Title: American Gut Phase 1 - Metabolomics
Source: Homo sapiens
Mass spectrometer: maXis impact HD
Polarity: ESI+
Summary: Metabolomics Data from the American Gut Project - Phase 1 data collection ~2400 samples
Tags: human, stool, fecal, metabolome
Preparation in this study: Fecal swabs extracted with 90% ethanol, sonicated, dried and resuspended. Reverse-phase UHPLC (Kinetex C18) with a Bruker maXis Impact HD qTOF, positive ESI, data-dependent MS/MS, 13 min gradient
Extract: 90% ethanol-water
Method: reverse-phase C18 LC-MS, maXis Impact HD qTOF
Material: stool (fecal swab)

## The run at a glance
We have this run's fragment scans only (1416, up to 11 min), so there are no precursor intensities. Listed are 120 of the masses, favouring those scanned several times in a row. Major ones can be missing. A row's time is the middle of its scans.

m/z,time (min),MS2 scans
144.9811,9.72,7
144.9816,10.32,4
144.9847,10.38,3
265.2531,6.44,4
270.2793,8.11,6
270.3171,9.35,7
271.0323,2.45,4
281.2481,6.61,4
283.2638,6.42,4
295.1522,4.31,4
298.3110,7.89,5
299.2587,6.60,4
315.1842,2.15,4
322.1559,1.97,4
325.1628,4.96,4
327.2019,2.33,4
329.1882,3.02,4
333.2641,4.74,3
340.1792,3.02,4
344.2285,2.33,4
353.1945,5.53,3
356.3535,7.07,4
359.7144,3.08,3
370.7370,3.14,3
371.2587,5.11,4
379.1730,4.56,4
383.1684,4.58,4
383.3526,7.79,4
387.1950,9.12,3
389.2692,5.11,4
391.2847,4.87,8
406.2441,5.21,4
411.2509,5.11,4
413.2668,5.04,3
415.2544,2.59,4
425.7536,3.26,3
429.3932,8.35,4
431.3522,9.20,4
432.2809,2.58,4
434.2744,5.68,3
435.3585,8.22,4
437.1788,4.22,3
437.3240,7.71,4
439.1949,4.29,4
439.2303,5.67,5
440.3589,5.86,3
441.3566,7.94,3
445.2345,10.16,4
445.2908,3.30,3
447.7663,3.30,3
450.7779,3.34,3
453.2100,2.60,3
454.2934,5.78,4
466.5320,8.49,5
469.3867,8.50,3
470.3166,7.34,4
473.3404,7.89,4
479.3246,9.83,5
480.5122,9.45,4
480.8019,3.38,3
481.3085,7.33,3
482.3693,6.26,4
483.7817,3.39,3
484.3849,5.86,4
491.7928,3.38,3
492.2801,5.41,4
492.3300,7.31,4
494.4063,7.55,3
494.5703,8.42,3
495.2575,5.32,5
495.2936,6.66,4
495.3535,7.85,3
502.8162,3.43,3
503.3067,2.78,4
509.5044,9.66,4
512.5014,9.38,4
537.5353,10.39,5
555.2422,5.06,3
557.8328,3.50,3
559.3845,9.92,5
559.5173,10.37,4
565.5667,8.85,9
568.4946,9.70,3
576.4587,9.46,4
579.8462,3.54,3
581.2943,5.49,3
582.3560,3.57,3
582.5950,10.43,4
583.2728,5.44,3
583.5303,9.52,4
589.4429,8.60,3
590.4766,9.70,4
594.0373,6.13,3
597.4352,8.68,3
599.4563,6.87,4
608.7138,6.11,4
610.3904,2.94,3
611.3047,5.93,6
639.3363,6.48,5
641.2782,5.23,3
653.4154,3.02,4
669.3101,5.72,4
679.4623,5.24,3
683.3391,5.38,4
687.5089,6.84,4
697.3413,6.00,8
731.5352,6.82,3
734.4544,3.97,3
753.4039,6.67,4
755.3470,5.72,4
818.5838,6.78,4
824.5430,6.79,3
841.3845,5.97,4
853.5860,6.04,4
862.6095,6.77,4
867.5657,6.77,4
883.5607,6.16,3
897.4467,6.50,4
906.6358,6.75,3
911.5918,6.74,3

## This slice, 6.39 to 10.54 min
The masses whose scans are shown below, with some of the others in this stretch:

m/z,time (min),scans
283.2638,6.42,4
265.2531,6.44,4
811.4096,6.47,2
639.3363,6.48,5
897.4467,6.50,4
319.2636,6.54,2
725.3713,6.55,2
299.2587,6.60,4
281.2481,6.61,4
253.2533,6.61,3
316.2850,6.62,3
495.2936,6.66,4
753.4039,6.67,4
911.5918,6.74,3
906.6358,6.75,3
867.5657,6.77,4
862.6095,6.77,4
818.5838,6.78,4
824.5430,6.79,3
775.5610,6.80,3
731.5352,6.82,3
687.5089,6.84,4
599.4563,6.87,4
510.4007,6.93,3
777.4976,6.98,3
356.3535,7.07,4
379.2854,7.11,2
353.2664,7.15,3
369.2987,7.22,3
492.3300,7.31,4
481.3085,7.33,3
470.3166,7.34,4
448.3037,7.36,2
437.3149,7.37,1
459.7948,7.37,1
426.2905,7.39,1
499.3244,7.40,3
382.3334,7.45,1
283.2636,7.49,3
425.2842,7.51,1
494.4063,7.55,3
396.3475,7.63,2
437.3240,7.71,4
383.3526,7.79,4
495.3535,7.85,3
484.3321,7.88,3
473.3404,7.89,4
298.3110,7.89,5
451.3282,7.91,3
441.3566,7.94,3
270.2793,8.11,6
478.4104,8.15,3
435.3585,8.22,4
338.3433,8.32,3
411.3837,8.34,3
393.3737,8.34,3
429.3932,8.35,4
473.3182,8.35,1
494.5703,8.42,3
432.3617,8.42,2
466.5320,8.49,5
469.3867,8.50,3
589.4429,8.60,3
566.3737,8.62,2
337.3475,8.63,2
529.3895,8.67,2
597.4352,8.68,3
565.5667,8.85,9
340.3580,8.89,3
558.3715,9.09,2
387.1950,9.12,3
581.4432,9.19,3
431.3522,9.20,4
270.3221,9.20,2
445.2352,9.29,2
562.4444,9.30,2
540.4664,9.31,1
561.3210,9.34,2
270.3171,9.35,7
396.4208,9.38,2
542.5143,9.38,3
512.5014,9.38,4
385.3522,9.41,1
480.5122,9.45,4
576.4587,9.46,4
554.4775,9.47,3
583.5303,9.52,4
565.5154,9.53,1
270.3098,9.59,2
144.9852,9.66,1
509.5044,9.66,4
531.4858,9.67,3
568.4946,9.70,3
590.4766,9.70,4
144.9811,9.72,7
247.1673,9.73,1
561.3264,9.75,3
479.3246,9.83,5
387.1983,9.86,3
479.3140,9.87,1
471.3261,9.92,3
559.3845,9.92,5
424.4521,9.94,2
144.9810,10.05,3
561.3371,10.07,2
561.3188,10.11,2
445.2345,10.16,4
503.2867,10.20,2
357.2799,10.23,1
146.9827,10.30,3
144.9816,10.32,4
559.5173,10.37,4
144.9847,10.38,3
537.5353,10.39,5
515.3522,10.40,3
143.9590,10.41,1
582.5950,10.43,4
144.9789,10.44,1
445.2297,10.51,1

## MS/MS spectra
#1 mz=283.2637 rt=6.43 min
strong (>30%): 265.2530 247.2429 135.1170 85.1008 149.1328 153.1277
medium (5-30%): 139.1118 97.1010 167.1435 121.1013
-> Composition C18H35O2+; not identified further.
Peak assignments:
m/z 85.1008 C6H13+ loss of C12H22O2
m/z 97.1010 C7H13+ loss of C11H22O2
m/z 121.1013 C9H13+
m/z 135.1170 C10H15+
m/z 139.1118 C9H15O+ loss of C9H20O
m/z 149.1328 C11H17+
m/z 153.1277 C10H17O+ loss of C8H18O
m/z 167.1435 C11H19O+ loss of C7H16O
m/z 247.2429 C18H31+ loss of 2 H2O
m/z 265.2530 C18H33O+ loss of H2O

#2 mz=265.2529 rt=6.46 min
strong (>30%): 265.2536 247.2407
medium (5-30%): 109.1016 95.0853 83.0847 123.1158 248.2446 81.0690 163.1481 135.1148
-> Composition C18H33O+; not identified further.
Peak assignments:
m/z 81.0690 C6H9+ loss of C12H24O
m/z 83.0847 C6H11+ loss of C12H22O
m/z 95.0853 C7H11+ loss of C11H22O
m/z 109.1016 C8H13+ loss of C10H20O
m/z 123.1158 C9H15+ loss of C9H18O
m/z 163.1481 C12H19+ loss of C6H14O
m/z 247.2407 C18H31+ loss of H2O
m/z 265.2536 precursor

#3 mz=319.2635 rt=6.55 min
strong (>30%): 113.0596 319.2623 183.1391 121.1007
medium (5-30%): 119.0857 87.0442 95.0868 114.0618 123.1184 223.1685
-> Composition C21H35O2+; not identified further.
Peak assignments:
m/z 87.0442 C4H7O2+
m/z 113.0596 C6H9O2+
m/z 119.0857 C9H11+
m/z 121.1007 C9H13+ loss of C12H22O2
m/z 223.1685 C14H23O2+ loss of C7H12
m/z 319.2623 precursor
Candidates for C21H34O2 [M+H]+, with the chance of each:
3alpha-hydroxy-5alpha-pregnan-20-one, CC(=O)C1CCC2C3CCC4CC(O)CCC4(C)C3CCC12C: 0.47
pregnenediol, CC(O)C1CCC2C3CC=C4CC(O)CCC4(C)C3CCC12C: 0.08
CC12CCCC1C1C(CC2)C2(C)CCCCC2CC12OCCO2: 0.06
other: 0.39

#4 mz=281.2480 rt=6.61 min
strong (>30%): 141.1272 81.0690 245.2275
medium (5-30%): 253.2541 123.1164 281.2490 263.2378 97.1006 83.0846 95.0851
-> Composition C18H33O2+; not identified further.
Peak assignments:
m/z 81.0690 C6H9+
m/z 83.0846 C6H11+ loss of C12H22O2
m/z 95.0851 C7H11+ loss of C11H22O2
m/z 97.1006 C7H13+ loss of C11H20O2
m/z 123.1164 C9H15+ loss of C9H18O2
m/z 141.1272 C9H17O+ loss of C9H16O
m/z 263.2378 C18H31O+ loss of H2O
m/z 281.2490 precursor

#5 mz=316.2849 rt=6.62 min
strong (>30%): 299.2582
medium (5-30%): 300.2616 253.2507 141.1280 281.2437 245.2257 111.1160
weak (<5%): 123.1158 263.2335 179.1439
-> Ion C18H38NO3+, likely [M+NH4]+ of C18H34O3; structure open.
Peak assignments:
m/z 111.1160 C8H15+
m/z 123.1158 C9H15+
m/z 141.1280 C9H17O+ loss of C9H21NO2
m/z 245.2257 C18H29+
m/z 253.2507 C17H33O+ loss of CH5NO2
m/z 299.2582 C18H35O3+ loss of NH3
Candidates for C18H34O3 [M+NH4]+, with the chance of each:
10-Oxooctadecanoic acid, CCCCCCCCC(=O)CCCCCCCCC(=O)O: 0.28
FA 18:1+1O, CCCCCCCCC1OC1CCCCCCCC(=O)O: 0.05
other: 0.67

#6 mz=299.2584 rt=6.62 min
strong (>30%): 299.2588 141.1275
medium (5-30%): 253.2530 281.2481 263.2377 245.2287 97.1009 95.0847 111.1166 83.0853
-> Appears at about the same time as scan 5, and together they fit one molecule, C18H34O3, as [M+NH4]+ there and [M+H]+ here. The ion is then C18H35O3+.
Peak assignments:
m/z 83.0853 C6H11+
m/z 95.0847 C7H11+
m/z 97.1009 C7H13+
m/z 111.1166 C8H15+ loss of C10H20O3
m/z 141.1275 C9H17O+ loss of C9H18O2
m/z 253.2530 C17H33O+ loss of CH2O2
m/z 263.2377 C18H31O+ loss of 2 H2O
m/z 281.2481 C18H33O2+ loss of H2O
m/z 299.2588 precursor

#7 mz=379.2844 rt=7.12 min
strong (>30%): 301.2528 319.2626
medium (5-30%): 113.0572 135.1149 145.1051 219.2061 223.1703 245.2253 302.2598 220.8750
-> Composition C23H39O4+; not identified further.
Peak assignments:
m/z 245.2253 C18H29+ loss of C5H10O4
m/z 301.2528 C21H33O+ loss of C2H6O3
m/z 302.2598 C21H34O+•
m/z 319.2626 C21H35O2+ loss of C2H4O2

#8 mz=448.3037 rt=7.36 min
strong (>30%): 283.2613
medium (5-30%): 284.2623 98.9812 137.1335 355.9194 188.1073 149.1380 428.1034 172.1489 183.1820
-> Composition C26H42NO5+; not identified further. This scan alone may not settle the call.
Peak assignments:
m/z 188.1073 C12H14NO+
m/z 283.2613 C18H35O2+ loss of C8H7NO3

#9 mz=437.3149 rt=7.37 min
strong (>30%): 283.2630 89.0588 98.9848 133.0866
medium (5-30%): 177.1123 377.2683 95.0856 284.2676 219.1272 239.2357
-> Best ion formula, uncertain: C28H41N2O2+. This scan alone may not settle the call.
Peak assignments:
m/z 95.0856 C7H11+
m/z 239.2357 C16H31O+ loss of C12H10N2O
m/z 283.2630 C18H35O2+ loss of C10H6N2
m/z 377.2683 C26H35NO+•

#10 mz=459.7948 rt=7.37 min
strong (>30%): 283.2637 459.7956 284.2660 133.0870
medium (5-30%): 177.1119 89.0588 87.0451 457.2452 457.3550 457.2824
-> Low-mass fragments fit 89.0588 C4H9O2+. No confident formula. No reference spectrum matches.

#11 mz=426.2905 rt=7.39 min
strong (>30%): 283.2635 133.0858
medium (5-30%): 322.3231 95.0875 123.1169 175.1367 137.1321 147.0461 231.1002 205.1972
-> Low-mass fragments fit 137.1321 C10H17+, 123.1169 C9H15+. No confident formula. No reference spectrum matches.

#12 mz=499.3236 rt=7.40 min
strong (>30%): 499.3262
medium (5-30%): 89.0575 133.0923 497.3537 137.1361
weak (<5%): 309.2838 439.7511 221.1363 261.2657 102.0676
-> No confident formula. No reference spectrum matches.

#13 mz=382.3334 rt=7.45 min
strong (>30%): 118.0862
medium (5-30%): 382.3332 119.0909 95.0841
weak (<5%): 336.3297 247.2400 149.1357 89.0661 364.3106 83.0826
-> Likely the lipid FA 18:1 amide of valine (C23H43NO3, [M+H]+). This scan alone may not settle the call.
Peak assignments:
m/z 118.0862 C5H12NO2+
m/z 247.2400 C18H31+ loss of C5H13NO3
m/z 382.3332 precursor

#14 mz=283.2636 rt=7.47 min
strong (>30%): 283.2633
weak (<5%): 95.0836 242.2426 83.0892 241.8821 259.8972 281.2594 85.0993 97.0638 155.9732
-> Best ion formula, uncertain: C18H35O2+. May be an in-source fragment.

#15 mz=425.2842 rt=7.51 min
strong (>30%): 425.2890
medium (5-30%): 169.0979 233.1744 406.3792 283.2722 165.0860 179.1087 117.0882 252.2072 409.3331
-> Best ion formula, uncertain: C22H42NaO6+. This scan alone may not settle the call.

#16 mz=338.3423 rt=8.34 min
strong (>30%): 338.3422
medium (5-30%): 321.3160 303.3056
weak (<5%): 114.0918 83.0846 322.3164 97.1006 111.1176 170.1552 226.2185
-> Ion C22H44NO+, likely [M+H]+ of C22H43NO; structure open. Class: Fatty Acyls.
Peak assignments:
m/z 83.0846 C6H11+
m/z 97.1006 C7H13+
m/z 111.1176 C8H15+
m/z 114.0918 C6H12NO+
m/z 303.3056 C22H39+ loss of H2O + NH3
m/z 321.3160 C22H41O+ loss of NH3
m/z 338.3422 precursor

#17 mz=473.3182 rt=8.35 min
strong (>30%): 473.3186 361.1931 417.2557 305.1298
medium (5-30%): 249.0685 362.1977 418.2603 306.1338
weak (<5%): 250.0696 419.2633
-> Ion C29H46O3P+, likely [M+H]+ of C29H45O3P; structure open.
Peak assignments:
m/z 305.1298 C17H22O3P+ loss of C12H24
m/z 361.1931 C21H30O3P+ loss of C8H16
m/z 417.2557 C25H38O3P+ loss of C4H8
m/z 473.3186 precursor
Candidates for C29H45O3P [M+H]+, with the chance of each:
CC(C)(C)c1ccc(OP(C)(=O)Oc2ccc(C(C)(C)C)cc2C(C)(C)C)c(C(C)(C)C)c1: 0.25
bis(2,4-ditert-butylphenyl) methyl phosphite, COP(Oc1ccc(C(C)(C)C)cc1C(C)(C)C)Oc1ccc(C(C)(C)C)cc1C(C)(C)C: 0.14
Cc1cc(C(C)(C)C)c(OP(O)Oc2ccc(C(C)(C)C)cc2C(C)(C)C)c(C(C)(C)C)c1: 0.11
other: 0.50

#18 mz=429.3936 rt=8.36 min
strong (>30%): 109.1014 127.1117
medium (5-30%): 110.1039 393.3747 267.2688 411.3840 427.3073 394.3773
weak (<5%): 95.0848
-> Ion C26H53O4+, likely [M+H]+ of C26H52O4; structure open.
Peak assignments:
m/z 95.0848 C7H11+
m/z 109.1014 C8H13+
m/z 127.1117 C8H15O+
m/z 267.2688 C18H35O+ loss of C8H18O3
m/z 411.3840 C26H51O3+ loss of H2O

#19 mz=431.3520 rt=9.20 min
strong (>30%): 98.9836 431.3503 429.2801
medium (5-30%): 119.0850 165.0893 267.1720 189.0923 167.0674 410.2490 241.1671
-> Best ion formula, uncertain: C28H47O3+. This scan alone may not settle the call. Some main peaks are unassigned, so the spectrum may be mixed.

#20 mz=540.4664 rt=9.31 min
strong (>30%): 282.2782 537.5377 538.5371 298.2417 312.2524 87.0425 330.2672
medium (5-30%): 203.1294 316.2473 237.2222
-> No confident formula. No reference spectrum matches.

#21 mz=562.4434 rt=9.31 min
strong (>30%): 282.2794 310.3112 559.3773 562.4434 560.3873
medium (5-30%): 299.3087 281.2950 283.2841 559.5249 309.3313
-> Tentatively CC(C)CCCCCCCCCCCC(=O)OC(CCCCCCCCCC(C)C)CC(=O)NCC(=O)O or a related isomer (C32H61NO5, [M+Na]+). This ion alone may not settle the call.
Peak assignments:
m/z 282.2794 C18H36NO+
m/z 310.3112 C20H40NO+
m/z 562.4434 precursor

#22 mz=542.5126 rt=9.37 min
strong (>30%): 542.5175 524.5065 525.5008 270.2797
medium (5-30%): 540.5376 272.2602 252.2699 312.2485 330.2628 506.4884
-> Losses from the precursor: 2 H2O to 506.4884. No confident formula. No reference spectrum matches.

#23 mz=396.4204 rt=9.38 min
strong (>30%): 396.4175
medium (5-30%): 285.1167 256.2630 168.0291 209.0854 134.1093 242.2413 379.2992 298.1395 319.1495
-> Best ion formula, uncertain: C26H54NO+. This scan alone may not settle the call.

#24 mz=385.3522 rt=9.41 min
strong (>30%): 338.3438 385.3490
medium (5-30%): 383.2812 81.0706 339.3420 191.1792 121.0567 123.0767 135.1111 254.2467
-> Low-mass fragments fit 81.0706 C6H9+. No confident formula. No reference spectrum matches.

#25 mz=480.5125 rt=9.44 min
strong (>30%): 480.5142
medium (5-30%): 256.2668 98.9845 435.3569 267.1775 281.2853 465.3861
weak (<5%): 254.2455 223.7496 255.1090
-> Best ion formula, uncertain: C32H66NO+. This scan alone may not settle the call.

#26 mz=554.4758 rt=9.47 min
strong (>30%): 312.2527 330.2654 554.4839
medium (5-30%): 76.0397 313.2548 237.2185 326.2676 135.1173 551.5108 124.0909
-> Best ion formula, uncertain: C33H64NO5+.
Peak assignments:
m/z 76.0397 C2H6NO2+
m/z 135.1173 C10H15+
m/z 312.2527 C18H34NO3+
m/z 326.2676 C19H36NO3+
Candidates for C33H63NO5 [M+H]+, with the chance of each:
Topostin B-553, CCCCCCCCCCCCCC(CC(=O)NCC(=O)O)OC(=O)CCCCCCCCCCCC(C)C: 0.21
2-(9-tetradecanoyloxyheptadecanoylamino)acetic acid, CCCCCCCCCCCCCC(=O)OC(CCCCCCCC)CCCCCCCC(=O)NCC(=O)O: 0.05
other: 0.74

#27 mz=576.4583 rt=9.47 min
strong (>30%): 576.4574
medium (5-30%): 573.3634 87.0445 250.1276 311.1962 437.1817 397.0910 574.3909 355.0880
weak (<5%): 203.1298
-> Best ion formula, uncertain: C33H63NNaO5+. This ion alone may not settle the call.

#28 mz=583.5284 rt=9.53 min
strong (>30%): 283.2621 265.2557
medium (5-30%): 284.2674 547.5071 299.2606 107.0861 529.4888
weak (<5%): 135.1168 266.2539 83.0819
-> Ion C36H71O5+, likely [M+H]+ of C36H70O5; structure open. This scan alone may not settle the call.
Peak assignments:
m/z 107.0861 C8H11+
m/z 135.1168 C10H15+
m/z 283.2621 C18H35O2+
m/z 547.5071 C36H67O3+ loss of 2 H2O
Candidates for C36H70O5 [M+H]+, with the chance of each:
12-(7-hydroxyoctadecanoyloxy)octadecanoic acid, CCCCCCCCCCCC(O)CCCCCC(=O)OC(CCCCCC)CCCCCCCCCCC(=O)O: 0.34
12-(12-hydroxyoctadecanoyloxy)octadecanoic acid, CCCCCCC(O)CCCCCCCCCCC(=O)OC(CCCCCC)CCCCCCCCCCC(=O)O: 0.22
4-(12-hydroxyoctadecanoyloxy)octadecanoic acid, CCCCCCCCCCCCCCC(CCC(=O)O)OC(=O)CCCCCCCCCCC(O)CCCCCC: 0.03
other: 0.41

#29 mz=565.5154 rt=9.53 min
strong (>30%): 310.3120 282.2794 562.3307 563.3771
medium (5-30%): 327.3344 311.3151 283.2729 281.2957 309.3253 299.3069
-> Composition C36H69O4+; not identified further. This scan alone may not settle the call. Some main peaks are unassigned, so the spectrum may be mixed.

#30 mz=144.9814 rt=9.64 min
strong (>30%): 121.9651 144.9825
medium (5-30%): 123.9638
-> Best ion formula, uncertain: C2H7ClO3P+. This scan alone may not settle the call. Some main peaks are unassigned, so the spectrum may be mixed.

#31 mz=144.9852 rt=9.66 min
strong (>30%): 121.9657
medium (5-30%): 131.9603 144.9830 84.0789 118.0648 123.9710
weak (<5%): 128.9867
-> Reads as inorganic or metal-containing ion. This scan alone may not settle the call.

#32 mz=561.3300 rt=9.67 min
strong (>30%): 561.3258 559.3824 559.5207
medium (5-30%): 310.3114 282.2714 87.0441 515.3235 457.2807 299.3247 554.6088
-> Losses from the precursor: CH2O2 to 515.3235. Low-mass fragments fit 87.0441 C4H7O2+. No confident formula. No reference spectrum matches.

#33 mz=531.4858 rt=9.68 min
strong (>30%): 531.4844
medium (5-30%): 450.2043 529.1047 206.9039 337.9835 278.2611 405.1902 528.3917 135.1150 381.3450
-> Composition C32H64N2NaO2+; not identified further. This ion alone may not settle the call.

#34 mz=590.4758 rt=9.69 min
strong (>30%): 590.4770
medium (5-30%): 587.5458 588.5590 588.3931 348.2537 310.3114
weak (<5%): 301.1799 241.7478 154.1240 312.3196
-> Best ion formula, uncertain: C34H65NNaO5+. This ion alone may not settle the call.

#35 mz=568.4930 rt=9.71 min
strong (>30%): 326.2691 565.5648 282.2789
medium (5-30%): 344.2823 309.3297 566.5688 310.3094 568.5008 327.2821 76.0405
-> Best ion formula, uncertain: C34H66NO5+.
Peak assignments:
m/z 282.2789 C18H36NO+
m/z 310.3094 C20H40NO+
m/z 326.2691 C19H36NO3+

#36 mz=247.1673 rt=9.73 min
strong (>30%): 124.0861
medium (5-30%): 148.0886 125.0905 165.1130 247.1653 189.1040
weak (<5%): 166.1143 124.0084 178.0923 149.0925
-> Best ion formula, uncertain: C12H19N6+. This scan alone may not settle the call.
Peak assignments:
m/z 124.0861 C6H10N3+ loss of C6H9N3
m/z 165.1130 C8H13N4+ loss of C4H6N2
m/z 247.1653 precursor

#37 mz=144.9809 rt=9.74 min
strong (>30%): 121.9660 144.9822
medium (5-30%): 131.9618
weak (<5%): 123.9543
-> Best ion formula, uncertain: C2H7ClO3P+. This scan alone may not settle the call. Some main peaks are unassigned, so the spectrum may be mixed.

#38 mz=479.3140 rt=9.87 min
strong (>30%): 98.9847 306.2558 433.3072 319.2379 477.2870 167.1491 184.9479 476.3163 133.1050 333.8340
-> Best ion formula, uncertain: C24H48O7P+. This scan alone may not settle the call.

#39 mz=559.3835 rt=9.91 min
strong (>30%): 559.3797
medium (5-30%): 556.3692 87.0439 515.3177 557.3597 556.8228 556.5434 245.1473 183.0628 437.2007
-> Low-mass fragments fit 87.0439 C4H7O2+. No confident formula. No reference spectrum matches.

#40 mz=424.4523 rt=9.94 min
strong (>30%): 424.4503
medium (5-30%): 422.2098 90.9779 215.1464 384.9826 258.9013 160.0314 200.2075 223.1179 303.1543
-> Best ion formula, uncertain: C28H58NO+. This scan alone may not settle the call.

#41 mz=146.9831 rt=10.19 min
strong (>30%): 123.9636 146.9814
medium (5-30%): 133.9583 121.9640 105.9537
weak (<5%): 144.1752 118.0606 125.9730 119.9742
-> Reads as inorganic or metal-containing ion.

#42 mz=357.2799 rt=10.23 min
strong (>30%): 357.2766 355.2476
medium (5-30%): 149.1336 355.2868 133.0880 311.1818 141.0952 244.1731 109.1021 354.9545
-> Composition C24H37O2+; not identified further. This scan alone may not settle the call.

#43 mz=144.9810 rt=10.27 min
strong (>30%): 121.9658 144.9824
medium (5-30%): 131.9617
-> Reads as inorganic or metal-containing ion.

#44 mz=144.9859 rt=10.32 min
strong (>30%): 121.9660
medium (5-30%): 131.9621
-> Best ion formula, uncertain: C5H2N2NaS+. Some main peaks are unassigned, so the spectrum may be mixed.

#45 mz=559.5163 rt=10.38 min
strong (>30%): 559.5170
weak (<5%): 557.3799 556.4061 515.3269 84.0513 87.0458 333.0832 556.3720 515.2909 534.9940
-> Best ion formula, uncertain: C34H68N2NaO2+. This ion alone may not settle the call.

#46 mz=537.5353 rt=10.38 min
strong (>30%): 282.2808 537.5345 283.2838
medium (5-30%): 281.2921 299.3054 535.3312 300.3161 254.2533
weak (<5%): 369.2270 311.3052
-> Composition C34H69N2O2+; not identified further. This scan alone may not settle the call.

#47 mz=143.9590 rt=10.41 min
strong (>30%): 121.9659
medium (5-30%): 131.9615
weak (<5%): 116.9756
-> Reads as inorganic or metal-containing ion.

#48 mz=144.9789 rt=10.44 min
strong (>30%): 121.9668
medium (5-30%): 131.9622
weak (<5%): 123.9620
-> Reads as inorganic or metal-containing ion.

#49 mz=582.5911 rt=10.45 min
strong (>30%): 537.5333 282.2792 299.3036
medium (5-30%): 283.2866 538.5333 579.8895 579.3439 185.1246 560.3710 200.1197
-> Tentatively N-[2-(hexadecanoylamino)ethyl]octadecanamide, CCCCCCCCCCCCCCCCCC(=O)NCCNC(=O)CCCCCCCCCCCCCCC or a related isomer (C36H72N2O2, [M+NH4]+).
Peak assignments:
m/z 282.2792 C18H36NO+
m/z 299.3036 C18H39N2O+
m/z 537.5333 C34H69N2O2+ loss of C2H7N

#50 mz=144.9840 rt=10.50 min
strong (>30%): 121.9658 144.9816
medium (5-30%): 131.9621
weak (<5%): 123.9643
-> Reads as inorganic or metal-containing ion.

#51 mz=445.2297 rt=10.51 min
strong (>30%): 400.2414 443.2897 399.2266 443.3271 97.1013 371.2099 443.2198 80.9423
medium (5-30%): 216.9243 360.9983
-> Low-mass fragments fit 97.1013 C7H13+. No confident formula. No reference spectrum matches.

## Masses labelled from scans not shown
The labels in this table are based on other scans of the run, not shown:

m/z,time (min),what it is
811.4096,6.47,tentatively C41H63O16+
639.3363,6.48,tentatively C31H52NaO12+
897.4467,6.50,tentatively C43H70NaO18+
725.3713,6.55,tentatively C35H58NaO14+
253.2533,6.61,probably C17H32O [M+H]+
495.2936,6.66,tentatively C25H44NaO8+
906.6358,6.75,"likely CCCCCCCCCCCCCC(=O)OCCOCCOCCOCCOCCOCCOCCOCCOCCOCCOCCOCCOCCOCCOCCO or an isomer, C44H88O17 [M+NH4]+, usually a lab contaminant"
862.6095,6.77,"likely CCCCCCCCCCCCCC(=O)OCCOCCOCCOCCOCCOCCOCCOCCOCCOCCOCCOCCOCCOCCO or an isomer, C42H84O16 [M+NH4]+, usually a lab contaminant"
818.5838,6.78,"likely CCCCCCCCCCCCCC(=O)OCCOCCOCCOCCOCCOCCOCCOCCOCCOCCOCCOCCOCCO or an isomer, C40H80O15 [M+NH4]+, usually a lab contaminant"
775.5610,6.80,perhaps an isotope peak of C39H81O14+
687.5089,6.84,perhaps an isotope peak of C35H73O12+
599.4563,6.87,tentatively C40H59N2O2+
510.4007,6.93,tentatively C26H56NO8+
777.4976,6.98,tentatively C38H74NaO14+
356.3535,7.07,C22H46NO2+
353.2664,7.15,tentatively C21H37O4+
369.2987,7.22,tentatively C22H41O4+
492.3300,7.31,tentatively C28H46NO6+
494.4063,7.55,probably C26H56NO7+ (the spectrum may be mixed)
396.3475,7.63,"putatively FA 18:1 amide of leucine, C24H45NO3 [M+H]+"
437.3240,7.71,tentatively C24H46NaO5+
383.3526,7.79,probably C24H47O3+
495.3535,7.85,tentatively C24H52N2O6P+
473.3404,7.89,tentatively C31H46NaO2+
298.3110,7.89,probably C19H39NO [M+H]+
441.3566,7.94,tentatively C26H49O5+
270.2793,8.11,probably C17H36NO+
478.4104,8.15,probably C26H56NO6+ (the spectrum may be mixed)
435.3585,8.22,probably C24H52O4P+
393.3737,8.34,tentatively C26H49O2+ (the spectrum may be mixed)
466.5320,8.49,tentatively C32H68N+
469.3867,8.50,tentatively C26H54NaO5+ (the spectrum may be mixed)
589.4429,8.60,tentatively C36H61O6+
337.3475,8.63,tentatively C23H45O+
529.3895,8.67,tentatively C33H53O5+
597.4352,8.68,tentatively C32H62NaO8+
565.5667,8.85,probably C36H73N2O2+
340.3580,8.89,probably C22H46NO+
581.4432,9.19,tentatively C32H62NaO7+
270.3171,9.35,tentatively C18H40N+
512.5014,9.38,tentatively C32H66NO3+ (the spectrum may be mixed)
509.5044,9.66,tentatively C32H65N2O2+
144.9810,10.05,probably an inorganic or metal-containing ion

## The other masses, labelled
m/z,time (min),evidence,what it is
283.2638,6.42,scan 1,C18H35O2+
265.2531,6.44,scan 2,C18H33O+
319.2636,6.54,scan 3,C21H35O2+
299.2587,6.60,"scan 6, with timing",probably [M+H]+ of the molecule that gives 316.2850 (C18H34O3)
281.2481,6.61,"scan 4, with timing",probably [M+H-H2O]+ of the molecule that gives 316.2850 (C18H34O3)
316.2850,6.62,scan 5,probably C18H34O3 [M+NH4]+
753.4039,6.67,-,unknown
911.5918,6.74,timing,"probably [M+Na]+ of the molecule that gives 906.6358 (C44H88O17), usually a lab contaminant"
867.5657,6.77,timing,"probably [M+Na]+ of the molecule that gives 862.6095 (C42H84O16), usually a lab contaminant"
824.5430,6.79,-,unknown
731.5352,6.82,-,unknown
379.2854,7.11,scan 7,C23H39O4+
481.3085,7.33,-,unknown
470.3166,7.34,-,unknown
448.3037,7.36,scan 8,probably C26H42NO5+
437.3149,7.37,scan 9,tentatively C28H41N2O2+
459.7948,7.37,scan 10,unknown
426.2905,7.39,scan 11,unknown
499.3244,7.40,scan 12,unknown
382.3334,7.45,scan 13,"likely FA 18:1 amide of valine, C23H43NO3 [M+H]+"
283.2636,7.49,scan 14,tentatively C18H35O2+
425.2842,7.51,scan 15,tentatively C22H42NaO6+
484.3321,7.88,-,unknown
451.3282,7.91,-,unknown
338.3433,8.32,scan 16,probably C22H43NO [M+H]+
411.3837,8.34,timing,probably [M+H-H2O]+ of the molecule that gives 429.3932 (C26H52O4)
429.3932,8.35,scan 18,probably C26H52O4 [M+H]+
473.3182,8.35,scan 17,probably C29H45O3P [M+H]+
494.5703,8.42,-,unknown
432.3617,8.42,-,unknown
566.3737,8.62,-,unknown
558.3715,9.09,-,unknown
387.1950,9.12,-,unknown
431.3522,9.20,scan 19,tentatively C28H47O3+ (the spectrum may be mixed)
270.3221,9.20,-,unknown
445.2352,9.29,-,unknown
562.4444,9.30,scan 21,"tentatively CC(C)CCCCCCCCCCCC(=O)OC(CCCCCCCCCC(C)C)CC(=O)NCC(=O)O or an isomer, C32H61NO5 [M+Na]+"
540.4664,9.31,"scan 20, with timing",probably [M+H]+ of the molecule that gives 562.4444 (C32H61NO5)
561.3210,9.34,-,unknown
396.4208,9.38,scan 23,tentatively C26H54NO+
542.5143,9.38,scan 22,unknown
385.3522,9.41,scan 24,unknown
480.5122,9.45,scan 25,tentatively C32H66NO+
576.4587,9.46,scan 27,tentatively C33H63NNaO5+
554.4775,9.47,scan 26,tentatively C33H64NO5+
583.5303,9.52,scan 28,probably C36H70O5 [M+H]+
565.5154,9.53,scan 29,probably C36H69O4+ (the spectrum may be mixed)
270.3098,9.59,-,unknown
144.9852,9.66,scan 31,probably an inorganic or metal-containing ion
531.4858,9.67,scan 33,probably C32H64N2NaO2+
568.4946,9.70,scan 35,tentatively C34H66NO5+
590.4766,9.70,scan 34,tentatively C34H65NNaO5+
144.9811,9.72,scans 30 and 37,tentatively C2H7ClO3P+ (the spectrum may be mixed)
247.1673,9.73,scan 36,tentatively C12H19N6+
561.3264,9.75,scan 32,unknown
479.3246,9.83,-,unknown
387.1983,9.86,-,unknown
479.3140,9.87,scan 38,tentatively C24H48O7P+
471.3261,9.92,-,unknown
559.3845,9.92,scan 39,unknown
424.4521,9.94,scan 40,tentatively C28H58NO+
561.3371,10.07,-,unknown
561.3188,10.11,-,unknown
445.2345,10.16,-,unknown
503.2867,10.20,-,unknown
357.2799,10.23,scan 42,probably C24H37O2+
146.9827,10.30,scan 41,probably an inorganic or metal-containing ion
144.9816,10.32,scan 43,probably an inorganic or metal-containing ion
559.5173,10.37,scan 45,tentatively C34H68N2NaO2+
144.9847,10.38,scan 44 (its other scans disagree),tentatively C5H2N2NaS+ (the spectrum may be mixed)
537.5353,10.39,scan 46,probably C34H69N2O2+
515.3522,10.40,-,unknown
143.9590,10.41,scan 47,probably an inorganic or metal-containing ion
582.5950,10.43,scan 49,"tentatively N-[2-(hexadecanoylamino)ethyl]octadecanamide or an isomer, C36H72N2O2 [M+NH4]+, usually a lab contaminant"
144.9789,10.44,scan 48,probably an inorganic or metal-containing ion
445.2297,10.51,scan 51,unknown

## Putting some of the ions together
- At 6.62 min, 3 masses probably come from one molecule, C18H34O3: 316.2850 [M+NH4]+, 299.2587 [M+H]+ and 281.2481 [M+H-H2O]+.
- At 6.75 min, 2 masses probably come from one molecule, likely CCCCCCCCCCCCCC(=O)OCCOCCOCCOCCOCCOCCOCCOCCOCCOCCOCCOCCOCCOCCOCCO or an isomer (C44H88O17), usually a lab contaminant: 906.6358 [M+NH4]+ and 911.5918 [M+Na]+.
- At 6.77 min, 2 masses probably come from one molecule, likely CCCCCCCCCCCCCC(=O)OCCOCCOCCOCCOCCOCCOCCOCCOCCOCCOCCOCCOCCOCCO or an isomer (C42H84O16), usually a lab contaminant: 862.6095 [M+NH4]+ and 867.5657 [M+Na]+.
- At 8.35 min, 2 masses probably come from one molecule, C26H52O4: 429.3932 [M+H]+ and 411.3837 [M+H-H2O]+.
- At 9.30 min, 2 masses probably come from one molecule, tentatively CC(C)CCCCCCCCCCCC(=O)OC(CCCCCCCCCC(C)C)CC(=O)NCC(=O)O or an isomer (C32H61NO5): 562.4444 [M+Na]+ and 540.4664 [M+H]+.